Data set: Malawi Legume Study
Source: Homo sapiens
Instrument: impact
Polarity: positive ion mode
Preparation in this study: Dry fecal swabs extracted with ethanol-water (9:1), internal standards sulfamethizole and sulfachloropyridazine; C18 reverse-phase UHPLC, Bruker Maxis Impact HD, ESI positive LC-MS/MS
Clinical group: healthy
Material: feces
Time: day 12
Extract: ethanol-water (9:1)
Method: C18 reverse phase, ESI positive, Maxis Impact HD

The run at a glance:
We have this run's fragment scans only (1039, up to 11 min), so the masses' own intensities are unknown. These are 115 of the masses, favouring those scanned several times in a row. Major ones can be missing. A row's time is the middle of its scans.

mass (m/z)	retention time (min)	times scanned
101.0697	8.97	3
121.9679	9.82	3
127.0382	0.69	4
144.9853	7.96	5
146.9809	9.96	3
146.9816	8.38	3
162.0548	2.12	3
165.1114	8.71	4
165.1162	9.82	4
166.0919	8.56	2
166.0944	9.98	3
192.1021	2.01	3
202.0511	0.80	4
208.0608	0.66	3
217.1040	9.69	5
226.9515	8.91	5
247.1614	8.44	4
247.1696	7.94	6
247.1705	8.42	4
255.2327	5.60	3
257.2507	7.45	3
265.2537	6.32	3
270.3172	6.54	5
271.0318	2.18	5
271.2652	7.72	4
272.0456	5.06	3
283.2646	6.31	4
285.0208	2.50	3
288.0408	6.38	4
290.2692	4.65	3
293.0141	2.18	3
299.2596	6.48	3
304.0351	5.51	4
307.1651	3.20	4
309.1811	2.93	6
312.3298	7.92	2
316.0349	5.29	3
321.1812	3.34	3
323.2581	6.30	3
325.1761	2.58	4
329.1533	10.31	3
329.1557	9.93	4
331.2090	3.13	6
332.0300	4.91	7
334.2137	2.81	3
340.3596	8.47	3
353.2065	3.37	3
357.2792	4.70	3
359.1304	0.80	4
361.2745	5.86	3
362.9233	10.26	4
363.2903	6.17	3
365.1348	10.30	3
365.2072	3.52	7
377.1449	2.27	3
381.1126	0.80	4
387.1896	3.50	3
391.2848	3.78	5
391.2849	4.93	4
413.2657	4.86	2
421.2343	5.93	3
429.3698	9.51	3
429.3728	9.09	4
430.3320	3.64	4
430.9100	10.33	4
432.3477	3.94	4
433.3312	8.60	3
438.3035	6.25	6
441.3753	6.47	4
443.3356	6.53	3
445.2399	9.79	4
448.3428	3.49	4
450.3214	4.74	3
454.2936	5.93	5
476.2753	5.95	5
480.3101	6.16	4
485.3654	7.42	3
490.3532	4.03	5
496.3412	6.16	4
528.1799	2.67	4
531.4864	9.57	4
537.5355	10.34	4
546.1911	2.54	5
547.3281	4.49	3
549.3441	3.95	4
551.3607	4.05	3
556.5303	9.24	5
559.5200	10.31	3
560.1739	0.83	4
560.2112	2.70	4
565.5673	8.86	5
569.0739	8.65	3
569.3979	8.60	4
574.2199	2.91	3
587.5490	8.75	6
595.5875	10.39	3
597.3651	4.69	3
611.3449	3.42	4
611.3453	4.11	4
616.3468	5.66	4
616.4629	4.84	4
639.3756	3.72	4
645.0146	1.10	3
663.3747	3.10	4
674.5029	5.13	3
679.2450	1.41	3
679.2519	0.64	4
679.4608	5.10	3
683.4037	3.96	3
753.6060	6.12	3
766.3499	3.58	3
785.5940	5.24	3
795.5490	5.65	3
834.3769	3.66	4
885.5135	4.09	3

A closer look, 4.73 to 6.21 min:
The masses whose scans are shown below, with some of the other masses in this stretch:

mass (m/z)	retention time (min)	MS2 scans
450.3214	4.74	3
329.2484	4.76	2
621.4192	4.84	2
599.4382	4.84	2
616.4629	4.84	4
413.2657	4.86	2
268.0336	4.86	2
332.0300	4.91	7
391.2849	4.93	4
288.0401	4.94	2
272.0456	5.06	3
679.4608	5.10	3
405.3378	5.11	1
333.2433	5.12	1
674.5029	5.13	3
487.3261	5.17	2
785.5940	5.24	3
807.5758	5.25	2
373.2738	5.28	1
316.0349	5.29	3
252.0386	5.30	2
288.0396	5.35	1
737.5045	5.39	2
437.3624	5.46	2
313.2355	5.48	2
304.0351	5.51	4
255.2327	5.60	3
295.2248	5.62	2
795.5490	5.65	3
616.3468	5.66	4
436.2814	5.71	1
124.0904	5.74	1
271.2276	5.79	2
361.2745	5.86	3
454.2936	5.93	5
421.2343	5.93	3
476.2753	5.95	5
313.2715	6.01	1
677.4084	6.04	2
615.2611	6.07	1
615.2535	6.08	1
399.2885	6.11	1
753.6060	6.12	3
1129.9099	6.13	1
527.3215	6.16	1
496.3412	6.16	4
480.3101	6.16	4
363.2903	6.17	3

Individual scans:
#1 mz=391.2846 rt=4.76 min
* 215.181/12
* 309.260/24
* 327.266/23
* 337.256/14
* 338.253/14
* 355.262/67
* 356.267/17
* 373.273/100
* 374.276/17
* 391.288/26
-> Ion formula C24H39O4+; adduct and structure open. A better scan would help confirm this.
Structure candidates for C24H38O4 [M+H]+, most likely first: 3a,7k-chenodeoxy-cholic-acid, CC(CCC(=O)O)C1CCC2C3C(=O)CC4CC(O)CCC4(C)C3CCC12C: 0.06 | 3beta-Hydroxy-11-oxo-5beta-cholan-24-oic Acid, CC(CCC(=O)O)C1CCC2C3CCC4CC(O)CCC4(C)C3C(=O)CC12C: 0.04 | 12alpha-hydroxy-3-oxo-5beta-cholan-24-oate, CC(CCC(=O)O)C1CCC2C3CCC4CC(=O)CCC4(C)C3CC(O)C12C: 0.03 | other: 0.87
Peak assignments: 215.181: C16H23+ | 309.260: C23H33+ | 327.266: C23H35O+ (CH2O2 + H2O lost) | 355.262: C24H35O2+ (2 H2O lost) | 373.273: C24H37O3+ (H2O lost) | 391.288: precursor

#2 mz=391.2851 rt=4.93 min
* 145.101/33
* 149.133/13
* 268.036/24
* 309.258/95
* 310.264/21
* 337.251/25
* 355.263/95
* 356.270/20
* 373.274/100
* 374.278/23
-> Level 3: C24H38O4 | [M+H]+ | 12-Ketolithocholic acid or isomer | CC(CCC(=O)O)C1CCC2C3CCC4CC(O)CCC4(C)C3CC(=O)C12C. Class: Lipids and lipid-like molecules > Steroids and steroid derivatives.
Peak assignments: 145.101: C11H13+ | 149.133: C11H17+ | 309.258: C23H33+ | 337.251: C24H33O+ (3 H2O lost) | 355.263: C24H35O2+ (2 H2O lost) | 373.274: C24H37O3+ (H2O lost)

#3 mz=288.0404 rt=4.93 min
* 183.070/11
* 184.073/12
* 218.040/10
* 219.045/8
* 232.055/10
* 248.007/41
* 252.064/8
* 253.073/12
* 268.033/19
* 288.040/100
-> Ion C13H10ClF3NO+, likely [M+H]+ of C13H9ClF3NO; structure open.
Structure candidates for C13H9ClF3NO [M+H]+, most likely first: Oc1cc(Cl)cc2c(C(F)(F)F)cc(C3CC3)nc12 (in silico): 0.11 | Oc1cc2nc(C3CC3)cc(C(F)(F)F)c2cc1Cl (in silico): 0.04 | other: 0.85
Peak assignments: 248.007: C10H6ClF3NO+ (C3H4 lost) | 252.064: C13H9F3NO+ (HCl lost) | 268.033: C13H9ClF2NO+ (HF lost) | 288.040: precursor

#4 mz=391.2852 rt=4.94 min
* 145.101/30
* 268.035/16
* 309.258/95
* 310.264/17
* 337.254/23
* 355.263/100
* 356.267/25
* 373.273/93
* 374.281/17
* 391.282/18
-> C24H38O4, [M+H]+: 12-Ketolithocholic acid or an isomer (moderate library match). CC(CCC(=O)O)C1CCC2C3CCC4CC(O)CCC4(C)C3CC(=O)C12C.
Peak assignments: 145.101: C11H13+ | 309.258: C23H33+ | 337.254: C24H33O+ (3 H2O lost) | 355.263: C24H35O2+ (2 H2O lost) | 373.273: C24H37O3+ (H2O lost) | 391.282: precursor

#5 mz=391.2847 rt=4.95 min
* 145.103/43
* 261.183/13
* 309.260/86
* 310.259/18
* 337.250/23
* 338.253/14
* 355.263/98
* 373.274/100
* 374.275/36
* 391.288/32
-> [M+H]+ of C24H38O4; best candidate, uncertain: 12-Ketolithocholic acid, CC(CCC(=O)O)C1CCC2C3CCC4CC(O)CCC4(C)C3CC(=O)C12C. Likely class: Steroids and steroid derivatives.
Structure candidates for C24H38O4 [M+H]+, most likely first: 12-Ketolithocholic acid, CC(CCC(=O)O)C1CCC2C3CCC4CC(O)CCC4(C)C3CC(=O)C12C: 0.58 | CC(CCC(=O)O)C1CCC2C3CCC4CCCCC4(C)C3C(=O)C(O)C12C: 0.07 | 3beta-Hydroxy-11-oxo-5beta-cholan-24-oic Acid, CC(CCC(=O)O)C1CCC2C3CCC4CC(O)CCC4(C)C3C(=O)CC12C: 0.04 | 3a,7k-chenodeoxy-cholic-acid, CC(CCC(=O)O)C1CCC2C3C(=O)CC4CC(O)CCC4(C)C3CCC12C: 0.04 | 7beta-Hydroxy-12-oxo-5beta-cholan-24-oic Acid, CC(CCC(=O)O)C1CCC2C3C(O)CC4CCCCC4(C)C3CC(=O)C12C: 0.04 | other: 0.23
Peak assignments: 145.103: C11H13+ | 261.183: C17H25O2+ | 337.250: C24H33O+ (3 H2O lost) | 355.263: C24H35O2+ (2 H2O lost) | 373.274: C24H37O3+ (H2O lost) | 391.288: precursor

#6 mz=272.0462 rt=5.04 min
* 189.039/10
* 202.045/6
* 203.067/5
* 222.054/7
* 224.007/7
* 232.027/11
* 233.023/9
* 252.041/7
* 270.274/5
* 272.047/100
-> Tentative composition C13H10ClF3N+. A better scan would help confirm this.

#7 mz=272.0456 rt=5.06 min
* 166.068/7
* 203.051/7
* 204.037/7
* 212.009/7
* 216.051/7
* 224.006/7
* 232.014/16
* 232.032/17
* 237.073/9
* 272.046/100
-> Tentative composition C13H10ClF3N+. A better scan would help confirm this.

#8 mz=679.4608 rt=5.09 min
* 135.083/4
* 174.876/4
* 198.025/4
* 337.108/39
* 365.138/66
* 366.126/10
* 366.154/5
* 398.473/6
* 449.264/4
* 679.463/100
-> Tentative composition C33H68NaO12+. This ion alone may not settle the call.

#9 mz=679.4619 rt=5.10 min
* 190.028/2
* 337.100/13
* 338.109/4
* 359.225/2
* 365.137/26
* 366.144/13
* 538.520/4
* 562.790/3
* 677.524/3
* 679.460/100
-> Tentative composition C33H68NaO12+. This ion alone may not settle the call.

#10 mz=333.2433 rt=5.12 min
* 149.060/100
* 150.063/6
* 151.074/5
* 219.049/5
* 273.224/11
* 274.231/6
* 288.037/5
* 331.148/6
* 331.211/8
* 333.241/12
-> Ion C21H33O3+, likely [M+H]+ of C21H32O3; structure open.
Peak assignments: 149.060: C9H9O2+ | 333.241: precursor

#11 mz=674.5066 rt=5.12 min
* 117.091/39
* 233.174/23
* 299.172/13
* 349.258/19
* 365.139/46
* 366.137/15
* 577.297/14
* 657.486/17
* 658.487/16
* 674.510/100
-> Tentative composition C33H72NO12+. A better scan would help confirm this.

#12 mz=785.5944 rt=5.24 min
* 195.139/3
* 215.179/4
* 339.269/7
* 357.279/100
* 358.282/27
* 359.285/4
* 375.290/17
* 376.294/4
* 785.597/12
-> Ion formula C48H81O8+; adduct and structure open. Likely class: Steroids and steroid derivatives.
Peak assignments: 215.179: C16H23+ | 339.269: C24H35O+ | 357.279: C24H37O2+ | 375.290: C24H39O3+ | 785.597: precursor

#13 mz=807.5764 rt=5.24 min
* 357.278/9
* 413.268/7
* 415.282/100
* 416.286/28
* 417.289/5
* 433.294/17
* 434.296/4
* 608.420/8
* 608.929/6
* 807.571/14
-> Ion formula C48H80NaO8+; adduct and structure open. Likely class: Steroids and steroid derivatives.

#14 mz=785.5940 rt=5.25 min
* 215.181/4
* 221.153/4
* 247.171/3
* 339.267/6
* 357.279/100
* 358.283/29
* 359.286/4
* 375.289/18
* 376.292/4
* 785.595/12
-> Ion formula C48H81O8+; adduct and structure open. Likely class: Steroids and steroid derivatives.
Peak assignments: 215.181: C16H23+ | 339.267: C24H35O+ | 357.279: C24H37O2+ | 375.289: C24H39O3+ | 785.595: precursor

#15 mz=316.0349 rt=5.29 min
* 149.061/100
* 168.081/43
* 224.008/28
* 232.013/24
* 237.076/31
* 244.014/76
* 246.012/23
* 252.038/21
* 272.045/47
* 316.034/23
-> Ion formula C14H10ClF3NO2+; adduct and structure open.
Peak assignments: 149.061: C9H9O2+ | 168.081: C12H10N+ | 232.013: C10H6ClF3N+ (C4H4O2 lost) | 244.014: C11H6ClF3N+ (C3H4O2 lost) | 252.038: C13H9ClF2N+ (CHFO2 lost) | 272.045: C13H10ClF3N+ (CO2 lost) | 316.034: precursor

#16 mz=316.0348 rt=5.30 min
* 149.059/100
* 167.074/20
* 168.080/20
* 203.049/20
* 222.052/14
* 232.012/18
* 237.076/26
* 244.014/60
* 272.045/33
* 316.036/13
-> Ion formula C14H10ClF3NO2+; adduct and structure open.
Peak assignments: 149.059: C9H9O2+ | 168.080: C12H10N+ | 203.049: C12H8FO2+ | 222.052: C12H7F3N+ (C2H3ClO2 lost) | 232.012: C10H6ClF3N+ (C4H4O2 lost) | 244.014: C11H6ClF3N+ (C3H4O2 lost) | 272.045: C13H10ClF3N+ (CO2 lost) | 316.036: precursor

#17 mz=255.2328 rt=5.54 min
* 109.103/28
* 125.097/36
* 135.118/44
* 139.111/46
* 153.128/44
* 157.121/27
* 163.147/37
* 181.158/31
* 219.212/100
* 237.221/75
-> Ion formula C16H31O2+; adduct and structure open.
Peak assignments: 125.097: C8H13O+ | 135.118: C10H15+ | 139.111: C9H15O+ | 153.128: C10H17O+ | 181.158: C12H21O+ (C4H10O lost) | 219.212: C16H27+ (2 H2O lost) | 237.221: C16H29O+ (H2O lost)

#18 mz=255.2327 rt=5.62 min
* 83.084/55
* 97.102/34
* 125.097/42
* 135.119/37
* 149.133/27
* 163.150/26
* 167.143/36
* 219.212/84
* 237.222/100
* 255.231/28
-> Ion formula C16H31O2+; adduct and structure open.
Peak assignments: 97.102: C7H13+ | 125.097: C8H13O+ | 167.143: C11H19O+ (C5H12O lost) | 219.212: C16H27+ (2 H2O lost) | 237.222: C16H29O+ (H2O lost) | 255.231: precursor

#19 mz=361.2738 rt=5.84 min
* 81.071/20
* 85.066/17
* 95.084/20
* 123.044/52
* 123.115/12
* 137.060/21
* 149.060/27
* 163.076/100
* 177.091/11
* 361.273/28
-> Ion formula C23H37O3+; adduct and structure open.
Peak assignments: 81.071: C6H9+ | 85.066: C5H9O+ | 123.044: C7H7O2+ | 137.060: C8H9O2+ | 149.060: C9H9O2+ | 163.076: C10H11O2+ | 177.091: C11H13O2+ | 361.273: precursor

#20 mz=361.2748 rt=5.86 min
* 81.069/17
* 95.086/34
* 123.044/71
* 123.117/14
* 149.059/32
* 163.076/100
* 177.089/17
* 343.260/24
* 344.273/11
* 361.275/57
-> Ion formula C23H37O3+; adduct and structure open.
Structure candidates, most likely first: Hansfordiol F, CC(=O)CCCCCCC=CCCCCCCCc1cc(O)cc(O)c1 as [M+H]+: 0.25 | CCC=CCC(O)CCC=CCCCCCCCc1cc(O)cc(O)c1 as [M+H]+: 0.09 | CCCCC(O)C(O)CC=CCCCCCCCCc1cc(O)cc(O)c1 as [M+H-H2O]+ (in silico): 0.03 | other: 0.63
Peak assignments: 81.069: C6H9+ | 95.086: C7H11+ | 123.044: C7H7O2+ | 123.117: C9H15+ | 149.059: C9H9O2+ | 163.076: C10H11O2+ | 361.275: precursor

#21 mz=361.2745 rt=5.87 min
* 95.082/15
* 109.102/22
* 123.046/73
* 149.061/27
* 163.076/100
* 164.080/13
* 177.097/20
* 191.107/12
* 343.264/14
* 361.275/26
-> Ion formula C23H37O3+; adduct and structure open.
Structure candidates for C23H36O3 [M+H]+, most likely first: CCC=CCC(O)CCC=CCCCCCCCc1cc(O)cc(O)c1: 0.07 | Hansfordiol D, CC(O)CCCC=CCC=CCCCCCCCc1cc(O)cc(O)c1: 0.05 | 1-(3,5-dihydroxyphenyl)heptadec-10-en-2-one, CCCCCCC=CCCCCCCCC(=O)Cc1cc(O)cc(O)c1: 0.03 | other: 0.85
Peak assignments: 109.102: C8H13+ | 149.061: C9H9O2+ | 163.076: C10H11O2+ | 191.107: C12H15O2+ | 343.264: C23H35O2+ (H2O lost) | 361.275: precursor

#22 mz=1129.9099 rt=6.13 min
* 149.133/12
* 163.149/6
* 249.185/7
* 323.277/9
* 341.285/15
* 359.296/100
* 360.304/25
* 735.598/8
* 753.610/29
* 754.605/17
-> Low-mass fragments fit 163.149 C12H19+, 149.133 C11H17+.

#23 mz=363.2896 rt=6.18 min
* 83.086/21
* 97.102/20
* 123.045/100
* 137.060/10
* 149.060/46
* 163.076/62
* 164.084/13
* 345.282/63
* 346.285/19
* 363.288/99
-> Ion formula C23H39O3+; adduct and structure open.
Structure candidates for C23H38O3 [M+H]+, most likely first: Hansfordiol E, CC(O)CCCCCCC=CCCCCCCCc1cc(O)cc(O)c1: 0.05 | Hansfordiol G, CCC(O)CCCCCC=CCCCCCCCc1cc(O)cc(O)c1: 0.04 | 5-[(Z,11S)-11-hydroxyheptadec-8-enyl]benzene-1,3-diol, CCCCCCC(O)CC=CCCCCCCCc1cc(O)cc(O)c1: 0.03 | other: 0.88
Peak assignments: 83.086: C6H11+ | 97.102: C7H13+ | 123.045: C7H7O2+ | 137.060: C8H9O2+ | 149.060: C9H9O2+ | 163.076: C10H11O2+ | 363.288: precursor

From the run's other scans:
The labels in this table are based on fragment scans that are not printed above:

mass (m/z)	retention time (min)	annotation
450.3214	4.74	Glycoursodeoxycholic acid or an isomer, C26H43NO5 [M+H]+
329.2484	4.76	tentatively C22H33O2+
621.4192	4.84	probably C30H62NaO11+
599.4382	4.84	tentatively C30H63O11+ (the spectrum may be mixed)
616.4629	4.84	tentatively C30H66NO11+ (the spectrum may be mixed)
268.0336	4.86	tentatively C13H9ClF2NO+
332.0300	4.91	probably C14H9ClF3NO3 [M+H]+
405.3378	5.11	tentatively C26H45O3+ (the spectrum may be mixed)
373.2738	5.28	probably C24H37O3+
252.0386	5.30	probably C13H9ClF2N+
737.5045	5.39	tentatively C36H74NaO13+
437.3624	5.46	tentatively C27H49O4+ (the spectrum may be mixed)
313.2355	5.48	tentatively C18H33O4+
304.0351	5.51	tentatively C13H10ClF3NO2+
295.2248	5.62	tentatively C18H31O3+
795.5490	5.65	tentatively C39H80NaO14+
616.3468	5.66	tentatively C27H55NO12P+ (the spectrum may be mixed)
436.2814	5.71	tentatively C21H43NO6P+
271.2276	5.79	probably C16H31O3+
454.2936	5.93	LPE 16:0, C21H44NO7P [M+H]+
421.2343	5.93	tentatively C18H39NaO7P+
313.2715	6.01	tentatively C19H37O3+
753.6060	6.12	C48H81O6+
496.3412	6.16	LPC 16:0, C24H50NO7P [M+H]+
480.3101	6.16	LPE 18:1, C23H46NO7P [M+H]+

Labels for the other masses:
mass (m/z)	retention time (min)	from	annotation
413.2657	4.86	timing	probably [M+Na]+ of the molecule that gives 391.2849 (tentatively 12-Ketolithocholic acid or an isomer)
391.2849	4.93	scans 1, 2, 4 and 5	tentatively 12-Ketolithocholic acid or an isomer, C24H38O4 [M+H]+
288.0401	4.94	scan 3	probably C13H9ClF3NO [M+H]+
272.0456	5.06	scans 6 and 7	tentatively C13H10ClF3N+
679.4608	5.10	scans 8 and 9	tentatively C33H68NaO12+
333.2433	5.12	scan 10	probably C21H32O3 [M+H]+
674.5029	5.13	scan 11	tentatively C33H72NO12+
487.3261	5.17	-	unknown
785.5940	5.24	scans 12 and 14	C48H81O8+
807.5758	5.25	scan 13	C48H80NaO8+
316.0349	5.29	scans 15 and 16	C14H10ClF3NO2+
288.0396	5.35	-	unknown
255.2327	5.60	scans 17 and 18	C16H31O2+
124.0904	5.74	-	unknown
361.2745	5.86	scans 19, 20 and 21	C23H37O3+
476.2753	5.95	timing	probably [M+Na]+ of the molecule that gives 454.2936 (LPE 16:0)
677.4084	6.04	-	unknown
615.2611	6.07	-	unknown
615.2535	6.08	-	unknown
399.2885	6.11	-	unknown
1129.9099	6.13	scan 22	unknown
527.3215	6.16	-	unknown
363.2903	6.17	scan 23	C23H39O3+

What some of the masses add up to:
- At 4.93 min, 2 masses probably come from one molecule, tentatively 12-Ketolithocholic acid or an isomer (C24H38O4): 391.2849 [M+H]+ and 413.2657 [M+Na]+.
- At 5.93 min, 2 masses probably come from one molecule, LPE 16:0 (C21H44NO7P): 454.2936 [M+H]+ and 476.2753 [M+Na]+.